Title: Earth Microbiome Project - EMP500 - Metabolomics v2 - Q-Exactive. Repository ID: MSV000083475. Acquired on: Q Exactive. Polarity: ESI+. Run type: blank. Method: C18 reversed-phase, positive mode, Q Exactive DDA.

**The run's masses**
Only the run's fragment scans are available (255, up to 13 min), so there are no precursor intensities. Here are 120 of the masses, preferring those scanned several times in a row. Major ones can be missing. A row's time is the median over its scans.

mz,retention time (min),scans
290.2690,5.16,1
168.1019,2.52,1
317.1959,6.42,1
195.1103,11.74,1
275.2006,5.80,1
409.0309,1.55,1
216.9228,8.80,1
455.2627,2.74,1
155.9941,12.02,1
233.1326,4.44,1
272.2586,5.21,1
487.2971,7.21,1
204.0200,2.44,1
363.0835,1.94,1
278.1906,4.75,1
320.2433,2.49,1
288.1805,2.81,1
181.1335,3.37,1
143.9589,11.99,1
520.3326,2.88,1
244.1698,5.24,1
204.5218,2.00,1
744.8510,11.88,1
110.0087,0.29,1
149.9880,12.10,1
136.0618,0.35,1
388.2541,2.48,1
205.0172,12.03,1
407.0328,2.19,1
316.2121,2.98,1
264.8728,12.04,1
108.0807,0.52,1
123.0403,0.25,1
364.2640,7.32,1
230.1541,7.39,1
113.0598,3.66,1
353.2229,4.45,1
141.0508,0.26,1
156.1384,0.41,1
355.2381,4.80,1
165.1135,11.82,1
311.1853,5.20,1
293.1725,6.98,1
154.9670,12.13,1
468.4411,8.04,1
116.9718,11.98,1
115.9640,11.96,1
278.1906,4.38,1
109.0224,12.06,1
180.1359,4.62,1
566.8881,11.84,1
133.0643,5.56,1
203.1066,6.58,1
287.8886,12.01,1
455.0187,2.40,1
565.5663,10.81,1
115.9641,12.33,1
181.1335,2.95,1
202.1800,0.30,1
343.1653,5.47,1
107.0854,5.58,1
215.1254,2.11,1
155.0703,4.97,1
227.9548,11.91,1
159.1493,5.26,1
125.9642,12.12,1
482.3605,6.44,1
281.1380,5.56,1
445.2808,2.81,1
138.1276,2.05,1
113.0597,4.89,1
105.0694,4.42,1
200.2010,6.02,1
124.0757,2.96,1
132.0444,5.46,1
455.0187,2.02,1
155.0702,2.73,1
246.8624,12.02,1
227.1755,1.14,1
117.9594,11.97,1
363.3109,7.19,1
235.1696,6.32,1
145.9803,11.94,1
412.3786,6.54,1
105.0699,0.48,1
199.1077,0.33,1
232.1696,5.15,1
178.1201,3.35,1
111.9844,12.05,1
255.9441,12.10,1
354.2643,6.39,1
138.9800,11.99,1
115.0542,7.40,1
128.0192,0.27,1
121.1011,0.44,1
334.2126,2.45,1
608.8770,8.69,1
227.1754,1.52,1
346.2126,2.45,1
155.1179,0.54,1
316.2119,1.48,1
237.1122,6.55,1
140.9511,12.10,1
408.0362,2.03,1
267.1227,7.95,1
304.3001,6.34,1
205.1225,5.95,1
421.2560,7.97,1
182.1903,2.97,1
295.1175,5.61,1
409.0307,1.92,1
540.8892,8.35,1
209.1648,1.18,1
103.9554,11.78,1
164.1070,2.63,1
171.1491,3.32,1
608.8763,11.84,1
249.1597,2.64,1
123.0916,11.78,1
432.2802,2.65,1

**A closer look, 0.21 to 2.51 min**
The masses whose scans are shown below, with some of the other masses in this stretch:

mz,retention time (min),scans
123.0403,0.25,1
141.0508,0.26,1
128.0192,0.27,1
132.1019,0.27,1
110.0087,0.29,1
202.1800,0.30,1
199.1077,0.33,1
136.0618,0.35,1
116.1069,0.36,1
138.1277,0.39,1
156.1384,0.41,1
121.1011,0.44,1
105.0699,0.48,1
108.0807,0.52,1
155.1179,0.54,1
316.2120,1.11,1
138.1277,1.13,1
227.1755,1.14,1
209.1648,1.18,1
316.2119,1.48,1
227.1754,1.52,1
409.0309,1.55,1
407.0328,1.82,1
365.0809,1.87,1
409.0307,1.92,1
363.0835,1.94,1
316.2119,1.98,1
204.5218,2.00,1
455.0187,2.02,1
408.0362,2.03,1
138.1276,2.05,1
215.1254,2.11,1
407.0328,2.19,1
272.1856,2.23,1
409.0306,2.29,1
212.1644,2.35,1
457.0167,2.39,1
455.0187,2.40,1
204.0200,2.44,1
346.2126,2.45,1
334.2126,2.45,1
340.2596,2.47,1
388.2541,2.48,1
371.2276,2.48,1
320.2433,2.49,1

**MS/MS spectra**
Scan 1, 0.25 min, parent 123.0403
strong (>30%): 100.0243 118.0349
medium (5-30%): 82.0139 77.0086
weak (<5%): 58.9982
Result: Probably not a sample metabolite as such: magnesium adduct ion, MgC4H7N2O+.

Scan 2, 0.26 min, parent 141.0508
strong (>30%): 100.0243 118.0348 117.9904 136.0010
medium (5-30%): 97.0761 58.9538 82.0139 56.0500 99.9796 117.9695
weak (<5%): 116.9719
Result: Probably not a sample metabolite as such: magnesium adduct ion, MgC4H9N2O2+.

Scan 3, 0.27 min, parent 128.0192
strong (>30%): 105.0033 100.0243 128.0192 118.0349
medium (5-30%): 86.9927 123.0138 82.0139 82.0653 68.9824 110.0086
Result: Probably not a sample metabolite as such: magnesium adduct ion, MgC3H6NO3+.

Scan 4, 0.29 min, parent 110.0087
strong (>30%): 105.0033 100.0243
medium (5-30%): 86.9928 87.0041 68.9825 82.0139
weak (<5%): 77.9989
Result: Probably not a sample metabolite as such: magnesium adduct ion, MgC3H4NO2+.

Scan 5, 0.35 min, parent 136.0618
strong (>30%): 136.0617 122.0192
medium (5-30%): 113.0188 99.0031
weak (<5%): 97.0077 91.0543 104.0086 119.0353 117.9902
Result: Composition C5H6N5+; not identified further.

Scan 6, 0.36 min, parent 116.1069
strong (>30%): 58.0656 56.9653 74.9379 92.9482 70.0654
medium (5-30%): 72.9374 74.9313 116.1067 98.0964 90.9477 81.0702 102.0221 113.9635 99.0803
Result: Composition C6H14NO+; not identified further. Some main peaks are unassigned, so the spectrum may be mixed.

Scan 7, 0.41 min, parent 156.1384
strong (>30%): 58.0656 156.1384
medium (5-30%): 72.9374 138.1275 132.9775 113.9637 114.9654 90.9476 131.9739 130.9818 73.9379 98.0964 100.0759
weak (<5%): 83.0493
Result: [M+H]+ of C9H17NO, probably Triacetonamine, CC1(C)CC(=O)CC(C)(C)N1.
Peak assignments: 58.0656 C3H8N+ (C6H10O lost) | 83.0493 C5H7O+ (C4H11N lost) | 98.0964 C6H12N+ (C3H6O lost) | 100.0759 C5H10NO+ (C4H8 lost) | 138.1275 C9H16N+ (H2O lost) | 156.1384 C9H18NO+ precursor
Ranked candidates for C9H17NO [M+H]+: Triacetonamine, CC1(C)CC(=O)CC(C)(C)N1: 0.85 | something else: 0.15

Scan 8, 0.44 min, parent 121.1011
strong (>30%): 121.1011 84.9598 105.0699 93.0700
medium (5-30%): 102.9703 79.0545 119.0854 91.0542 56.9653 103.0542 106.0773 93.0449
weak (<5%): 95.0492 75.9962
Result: Composition C9H13+; not identified further.

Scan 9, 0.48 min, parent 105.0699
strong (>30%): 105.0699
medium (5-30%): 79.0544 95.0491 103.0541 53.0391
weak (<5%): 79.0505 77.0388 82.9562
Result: Composition C8H9+; not identified further.

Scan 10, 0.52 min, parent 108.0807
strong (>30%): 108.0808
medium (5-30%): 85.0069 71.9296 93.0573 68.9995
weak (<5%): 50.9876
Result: C7H10N+; most likely C7H9N as [M+H]+. No structure assigned.

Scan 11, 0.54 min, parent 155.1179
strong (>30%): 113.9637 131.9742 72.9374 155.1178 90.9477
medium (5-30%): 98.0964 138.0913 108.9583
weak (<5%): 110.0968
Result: Best ion formula, uncertain: C8H15N2O+. Some main peaks are unassigned, so the spectrum may be mixed.

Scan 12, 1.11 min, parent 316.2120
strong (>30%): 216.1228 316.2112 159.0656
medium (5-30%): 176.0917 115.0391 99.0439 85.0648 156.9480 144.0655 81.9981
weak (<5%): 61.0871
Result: Tentatively COC(=O)CCC(=O)OCCN1C(C)(C)CC(O)CC1(C)C (C16H29NO5, [M+H]+).
Peak assignments: 85.0648 C5H9O+ | 99.0439 C5H7O2+ | 115.0391 C5H7O3+ | 144.0655 C6H10NO3+ | 159.0656 C7H11O4+ | 176.0917 C7H14NO4+ | 216.1228 C10H18NO4+ | 316.2112 C16H30NO5+ precursor
Ranked candidates for C16H29NO5 [M+H]+: COC(=O)CCC(=O)OCCN1C(C)(C)CC(O)CC1(C)C: 0.64 | C=C(CC(=O)OC)OOCCN1C(C)(C)CC(O)CC1(C)C: 0.06 | COC(=O)CCC(=O)OCCN1C(C)(C)CCC(O)C1(C)C: 0.03 | something else: 0.27

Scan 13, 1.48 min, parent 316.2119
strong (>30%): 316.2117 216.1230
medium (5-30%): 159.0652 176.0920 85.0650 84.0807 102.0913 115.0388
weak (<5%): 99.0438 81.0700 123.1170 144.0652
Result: Tentatively COC(=O)CCC(=O)OCCN1C(C)(C)CC(O)CC1(C)C (C16H29NO5, [M+H]+).
Peak assignments: 81.0700 C6H9+ | 84.0807 C5H10N+ | 85.0650 C5H9O+ | 99.0438 C5H7O2+ | 102.0913 C5H12NO+ | 115.0388 C5H7O3+ | 123.1170 C9H15+ | 159.0652 C7H11O4+ | 176.0920 C7H14NO4+ | 216.1230 C10H18NO4+ | 316.2117 C16H30NO5+ precursor
Ranked candidates for C16H29NO5 [M+H]+: COC(=O)CCC(=O)OCCN1C(C)(C)CC(O)CC1(C)C: 0.66 | C=C(CC(=O)OC)OOCCN1C(C)(C)CC(O)CC1(C)C: 0.06 | COC(=O)CCC(=O)OCCN1C(C)(C)CCC(O)C1(C)C: 0.03 | something else: 0.25

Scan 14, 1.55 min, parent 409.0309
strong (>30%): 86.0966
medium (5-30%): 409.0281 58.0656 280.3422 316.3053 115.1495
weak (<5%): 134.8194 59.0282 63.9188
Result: By mass alone: 86.0966 C5H12N+, 58.0656 C3H8N+. Commonly read as 86.0966 (leucine or isoleucine immonium), though other structures fit. Tentative formulas, best first: C20H13N2O4S2+, score 0.38; C18H19BrClN2O2+, score 0.32. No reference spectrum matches.

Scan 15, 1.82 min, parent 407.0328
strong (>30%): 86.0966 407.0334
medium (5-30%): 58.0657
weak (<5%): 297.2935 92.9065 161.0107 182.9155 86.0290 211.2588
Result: C15H25Br2N2O+; most likely C15H24Br2N2O as [M+H]+. No structure assigned.
Peak assignments: 58.0657 C3H8N+ | 86.0966 C5H12N+ | 407.0334 C15H25Br2N2O+ precursor
Ranked candidates for C15H24Br2N2O [M+H]+: Aplysamine-1, CN(C)CCCOc1c(Br)cc(CCN(C)C)cc1Br: 0.42 | CCC(N)Cc1cc(Br)c(OCCCN(C)C)c(Br)c1: 0.04 | CNCCCc1cc(Br)c(OCCCN(C)C)c(Br)c1 (in silico): 0.04 | something else: 0.50

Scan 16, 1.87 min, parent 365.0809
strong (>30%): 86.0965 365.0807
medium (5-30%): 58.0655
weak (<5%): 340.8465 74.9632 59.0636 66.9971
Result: By mass alone: 86.0965 C5H12N+, 58.0655 C3H8N+. Commonly read as 86.0965 (leucine or isoleucine immonium), though other structures fit. Tentative formulas, best first: C18H19Cl2N2O2+, score 0.10. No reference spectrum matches.

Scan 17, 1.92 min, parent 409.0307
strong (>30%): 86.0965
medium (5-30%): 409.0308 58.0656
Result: By mass alone: 86.0965 C5H12N+, 58.0656 C3H8N+. Commonly read as 86.0965 (leucine or isoleucine immonium), though other structures fit. Tentative formulas, best first: C20H13N2O4S2+, score 0.16. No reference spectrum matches.

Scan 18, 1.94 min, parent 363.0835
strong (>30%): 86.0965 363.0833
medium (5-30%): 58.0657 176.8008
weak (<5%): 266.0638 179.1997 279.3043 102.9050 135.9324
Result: Tentative formulas, best first: C17H19N2O3S2+, score 0.56. Top candidate: [M+H]+ of C17H18N2O3S2. If C17H19N2O3S2+: assigned product ions: 266.0638 C16H12NOS+, 86.0965 C5H12N+, 58.0657 C3H8N+. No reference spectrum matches.

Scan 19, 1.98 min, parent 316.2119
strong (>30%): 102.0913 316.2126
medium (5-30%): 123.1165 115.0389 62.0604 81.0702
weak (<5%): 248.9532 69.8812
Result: C16H30NO5+; most likely C16H29NO5 as [M+H]+. No structure assigned.
Peak assignments: 62.0604 C2H8NO+ | 81.0702 C6H9+ | 102.0913 C5H12NO+ | 115.0389 C5H7O3+ | 123.1165 C9H15+ | 316.2126 C16H30NO5+ precursor
Ranked candidates for C16H29NO5 [M+H]+: COC(=O)CCC(=O)OCCN1C(C)(C)CC(O)CC1(C)C: 0.11 | CC1(C)CC(OC(=O)CCCC(=O)O)CC(C)(C)N1CCO (in silico): 0.03 | COC(=O)CCC(=O)OC1CC(C)(C)N(CCO)C(C)(C)C1 (in silico): 0.03 | something else: 0.83

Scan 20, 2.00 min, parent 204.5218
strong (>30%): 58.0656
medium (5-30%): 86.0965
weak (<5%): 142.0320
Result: Formula: undetermined. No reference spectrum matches.

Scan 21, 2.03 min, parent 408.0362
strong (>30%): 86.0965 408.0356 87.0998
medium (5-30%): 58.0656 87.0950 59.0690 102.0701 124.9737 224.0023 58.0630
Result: Best ion formula, uncertain: C15H25Br2N2O+. The selected precursor is its M+1 isotope peak.

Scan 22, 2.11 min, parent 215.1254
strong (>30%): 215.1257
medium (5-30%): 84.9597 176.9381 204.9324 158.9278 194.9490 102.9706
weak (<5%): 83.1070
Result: Reads as inorganic or metal-containing ion.

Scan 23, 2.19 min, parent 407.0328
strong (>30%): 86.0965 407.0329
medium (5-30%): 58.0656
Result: C15H25Br2N2O+; most likely C15H24Br2N2O as [M+H]+. No structure assigned. Class: Benzene and substituted derivatives.
Peak assignments: 58.0656 C3H8N+ | 86.0965 C5H12N+ | 407.0329 C15H25Br2N2O+ precursor
Ranked candidates for C15H24Br2N2O [M+H]+: Aplysamine-1, CN(C)CCCOc1c(Br)cc(CCN(C)C)cc1Br: 0.46 | CNCCCc1cc(Br)c(OCCCN(C)C)c(Br)c1 (in silico): 0.03 | something else: 0.51

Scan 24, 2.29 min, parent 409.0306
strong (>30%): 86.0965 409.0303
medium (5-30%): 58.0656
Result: By mass alone: 86.0965 C5H12N+, 58.0656 C3H8N+. Commonly read as 86.0965 (leucine or isoleucine immonium), though other structures fit. Tentative formulas, best first: C20H13N2O4S2+, score 0.10. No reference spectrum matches.

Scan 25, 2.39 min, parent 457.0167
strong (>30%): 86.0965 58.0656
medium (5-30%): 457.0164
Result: By mass alone: 86.0965 C5H12N+, 58.0656 C3H8N+. Commonly read as 86.0965 (leucine or isoleucine immonium), though other structures fit. Tentative formulas, best first: C11H15N4O12P2+, score 0.14; C20H13N2O7S2+, score 0.08. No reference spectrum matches.

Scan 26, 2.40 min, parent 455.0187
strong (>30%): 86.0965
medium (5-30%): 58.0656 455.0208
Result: By mass alone: 86.0965 C5H12N+, 58.0656 C3H8N+. Commonly read as 86.0965 (leucine or isoleucine immonium), though other structures fit. Formula: undetermined. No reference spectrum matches.

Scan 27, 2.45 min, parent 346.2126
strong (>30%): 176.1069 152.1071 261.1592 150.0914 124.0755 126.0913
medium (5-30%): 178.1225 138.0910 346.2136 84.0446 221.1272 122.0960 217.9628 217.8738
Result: Best ion formula, uncertain: C19H28N3O3+.
Peak assignments: 84.0446 C4H6NO+ | 122.0960 C8H12N+ | 124.0755 C7H10NO+ | 126.0913 C7H12NO+ | 138.0910 C8H12NO+ | 150.0914 C9H12NO+ | 152.1071 C9H14NO+ | 176.1069 C11H14NO+ | 178.1225 C11H16NO+ | 261.1592 C15H21N2O2+ (C4H7NO lost) | 346.2136 C19H28N3O3+ precursor

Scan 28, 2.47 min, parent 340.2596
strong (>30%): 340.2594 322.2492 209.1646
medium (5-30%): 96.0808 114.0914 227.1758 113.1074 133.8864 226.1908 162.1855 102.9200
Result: [M+H]+ of C18H33N3O3, probably O=C1CCCCCNC(=O)CCCCCNC(=O)CCCCCN1.
Peak assignments: 96.0808 C6H10N+ | 113.1074 C6H13N2+ | 114.0914 C6H12NO+ | 209.1646 C12H21N2O+ | 226.1908 C12H24N3O+ | 227.1758 C12H23N2O2+ | 322.2492 C18H32N3O2+ (H2O lost) | 340.2594 C18H34N3O3+ precursor
Ranked candidates for C18H33N3O3 [M+H]+: O=C1CCCCCNC(=O)CCCCCNC(=O)CCCCCN1: 0.74 | something else: 0.26

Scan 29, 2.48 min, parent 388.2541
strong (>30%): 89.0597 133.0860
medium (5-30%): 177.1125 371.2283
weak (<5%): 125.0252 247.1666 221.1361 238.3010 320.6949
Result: [M+NH4]+ of C16H34O9, probably Octaethylene glycol, OCCOCCOCCOCCOCCOCCOCCOCCO.
Peak assignments: 89.0597 C4H9O2+ | 133.0860 C6H13O3+ | 177.1125 C8H17O4+ | 371.2283 C16H35O9+ (NH3 lost)
Ranked candidates for C16H34O9 [M+NH4]+: Octaethylene glycol, OCCOCCOCCOCCOCCOCCOCCOCCO: 0.89 | something else: 0.11

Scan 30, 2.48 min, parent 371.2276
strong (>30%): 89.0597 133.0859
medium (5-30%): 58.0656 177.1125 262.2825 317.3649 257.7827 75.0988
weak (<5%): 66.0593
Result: Appears at about the same time as scan 29, and together they fit one molecule, C16H34O9, as [M+NH4]+ there and [M+H]+ here. [M+H]+ of C16H34O9, probably Octaethylene glycol, OCCOCCOCCOCCOCCOCCOCCOCCO.
Peak assignments: 89.0597 C4H9O2+ | 133.0859 C6H13O3+ | 177.1125 C8H17O4+
Ranked candidates for C16H34O9 [M+H]+: Octaethylene glycol, OCCOCCOCCOCCOCCOCCOCCOCCO: 0.90 | something else: 0.10

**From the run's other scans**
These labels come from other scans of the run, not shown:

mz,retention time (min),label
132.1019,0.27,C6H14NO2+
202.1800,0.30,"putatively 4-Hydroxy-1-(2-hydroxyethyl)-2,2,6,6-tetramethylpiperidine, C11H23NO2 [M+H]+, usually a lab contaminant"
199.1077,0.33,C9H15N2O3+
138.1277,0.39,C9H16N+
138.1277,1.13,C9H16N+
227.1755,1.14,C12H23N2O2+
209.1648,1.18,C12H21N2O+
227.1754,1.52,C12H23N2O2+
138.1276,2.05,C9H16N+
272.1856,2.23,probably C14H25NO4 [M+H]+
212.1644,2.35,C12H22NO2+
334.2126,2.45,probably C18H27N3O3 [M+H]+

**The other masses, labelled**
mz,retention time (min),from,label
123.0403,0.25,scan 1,probably a magnesium adduct ion
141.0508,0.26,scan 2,probably a magnesium adduct ion
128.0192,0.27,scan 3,probably a magnesium adduct ion
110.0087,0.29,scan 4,probably a magnesium adduct ion
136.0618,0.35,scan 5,probably C5H6N5+
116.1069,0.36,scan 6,probably C6H14NO+ (the spectrum may be mixed)
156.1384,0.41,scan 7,"likely Triacetonamine, C9H17NO [M+H]+, usually a lab contaminant"
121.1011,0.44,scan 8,probably C9H13+
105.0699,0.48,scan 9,probably C8H9+
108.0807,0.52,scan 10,probably C7H9N [M+H]+
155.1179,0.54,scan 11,tentatively C8H15N2O+ (the spectrum may be mixed)
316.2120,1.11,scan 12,"tentatively COC(=O)CCC(=O)OCCN1C(C)(C)CC(O)CC1(C)C, C16H29NO5 [M+H]+, usually a lab contaminant"
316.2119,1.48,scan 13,"tentatively COC(=O)CCC(=O)OCCN1C(C)(C)CC(O)CC1(C)C, C16H29NO5 [M+H]+, usually a lab contaminant"
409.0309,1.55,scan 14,not assigned
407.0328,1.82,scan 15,probably C15H24Br2N2O [M+H]+
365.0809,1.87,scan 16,not assigned
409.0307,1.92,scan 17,not assigned
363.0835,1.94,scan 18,not assigned
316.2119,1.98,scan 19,probably C16H29NO5 [M+H]+
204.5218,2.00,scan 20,not assigned
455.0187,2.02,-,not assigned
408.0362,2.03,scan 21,perhaps an isotope peak of C15H25Br2N2O+
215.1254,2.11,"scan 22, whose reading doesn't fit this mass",not assigned
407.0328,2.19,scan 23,probably C15H24Br2N2O [M+H]+
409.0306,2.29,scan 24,not assigned
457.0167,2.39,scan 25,not assigned
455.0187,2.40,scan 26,not assigned
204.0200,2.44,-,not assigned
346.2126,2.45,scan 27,tentatively C19H28N3O3+
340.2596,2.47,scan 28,"likely O=C1CCCCCNC(=O)CCCCCNC(=O)CCCCCN1, C18H33N3O3 [M+H]+, usually a lab contaminant"
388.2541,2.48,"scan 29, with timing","probably [M+NH4]+ of the molecule that gives 371.2276 (likely Octaethylene glycol), usually a lab contaminant"
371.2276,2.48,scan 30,"likely Octaethylene glycol, C16H34O9 [M+H]+, usually a lab contaminant"
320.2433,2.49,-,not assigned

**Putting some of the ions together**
- At 2.48 min, 2 masses probably come from one molecule, likely Octaethylene glycol (C16H34O9), usually a lab contaminant: 371.2276 [M+H]+ and 388.2541 [M+NH4]+.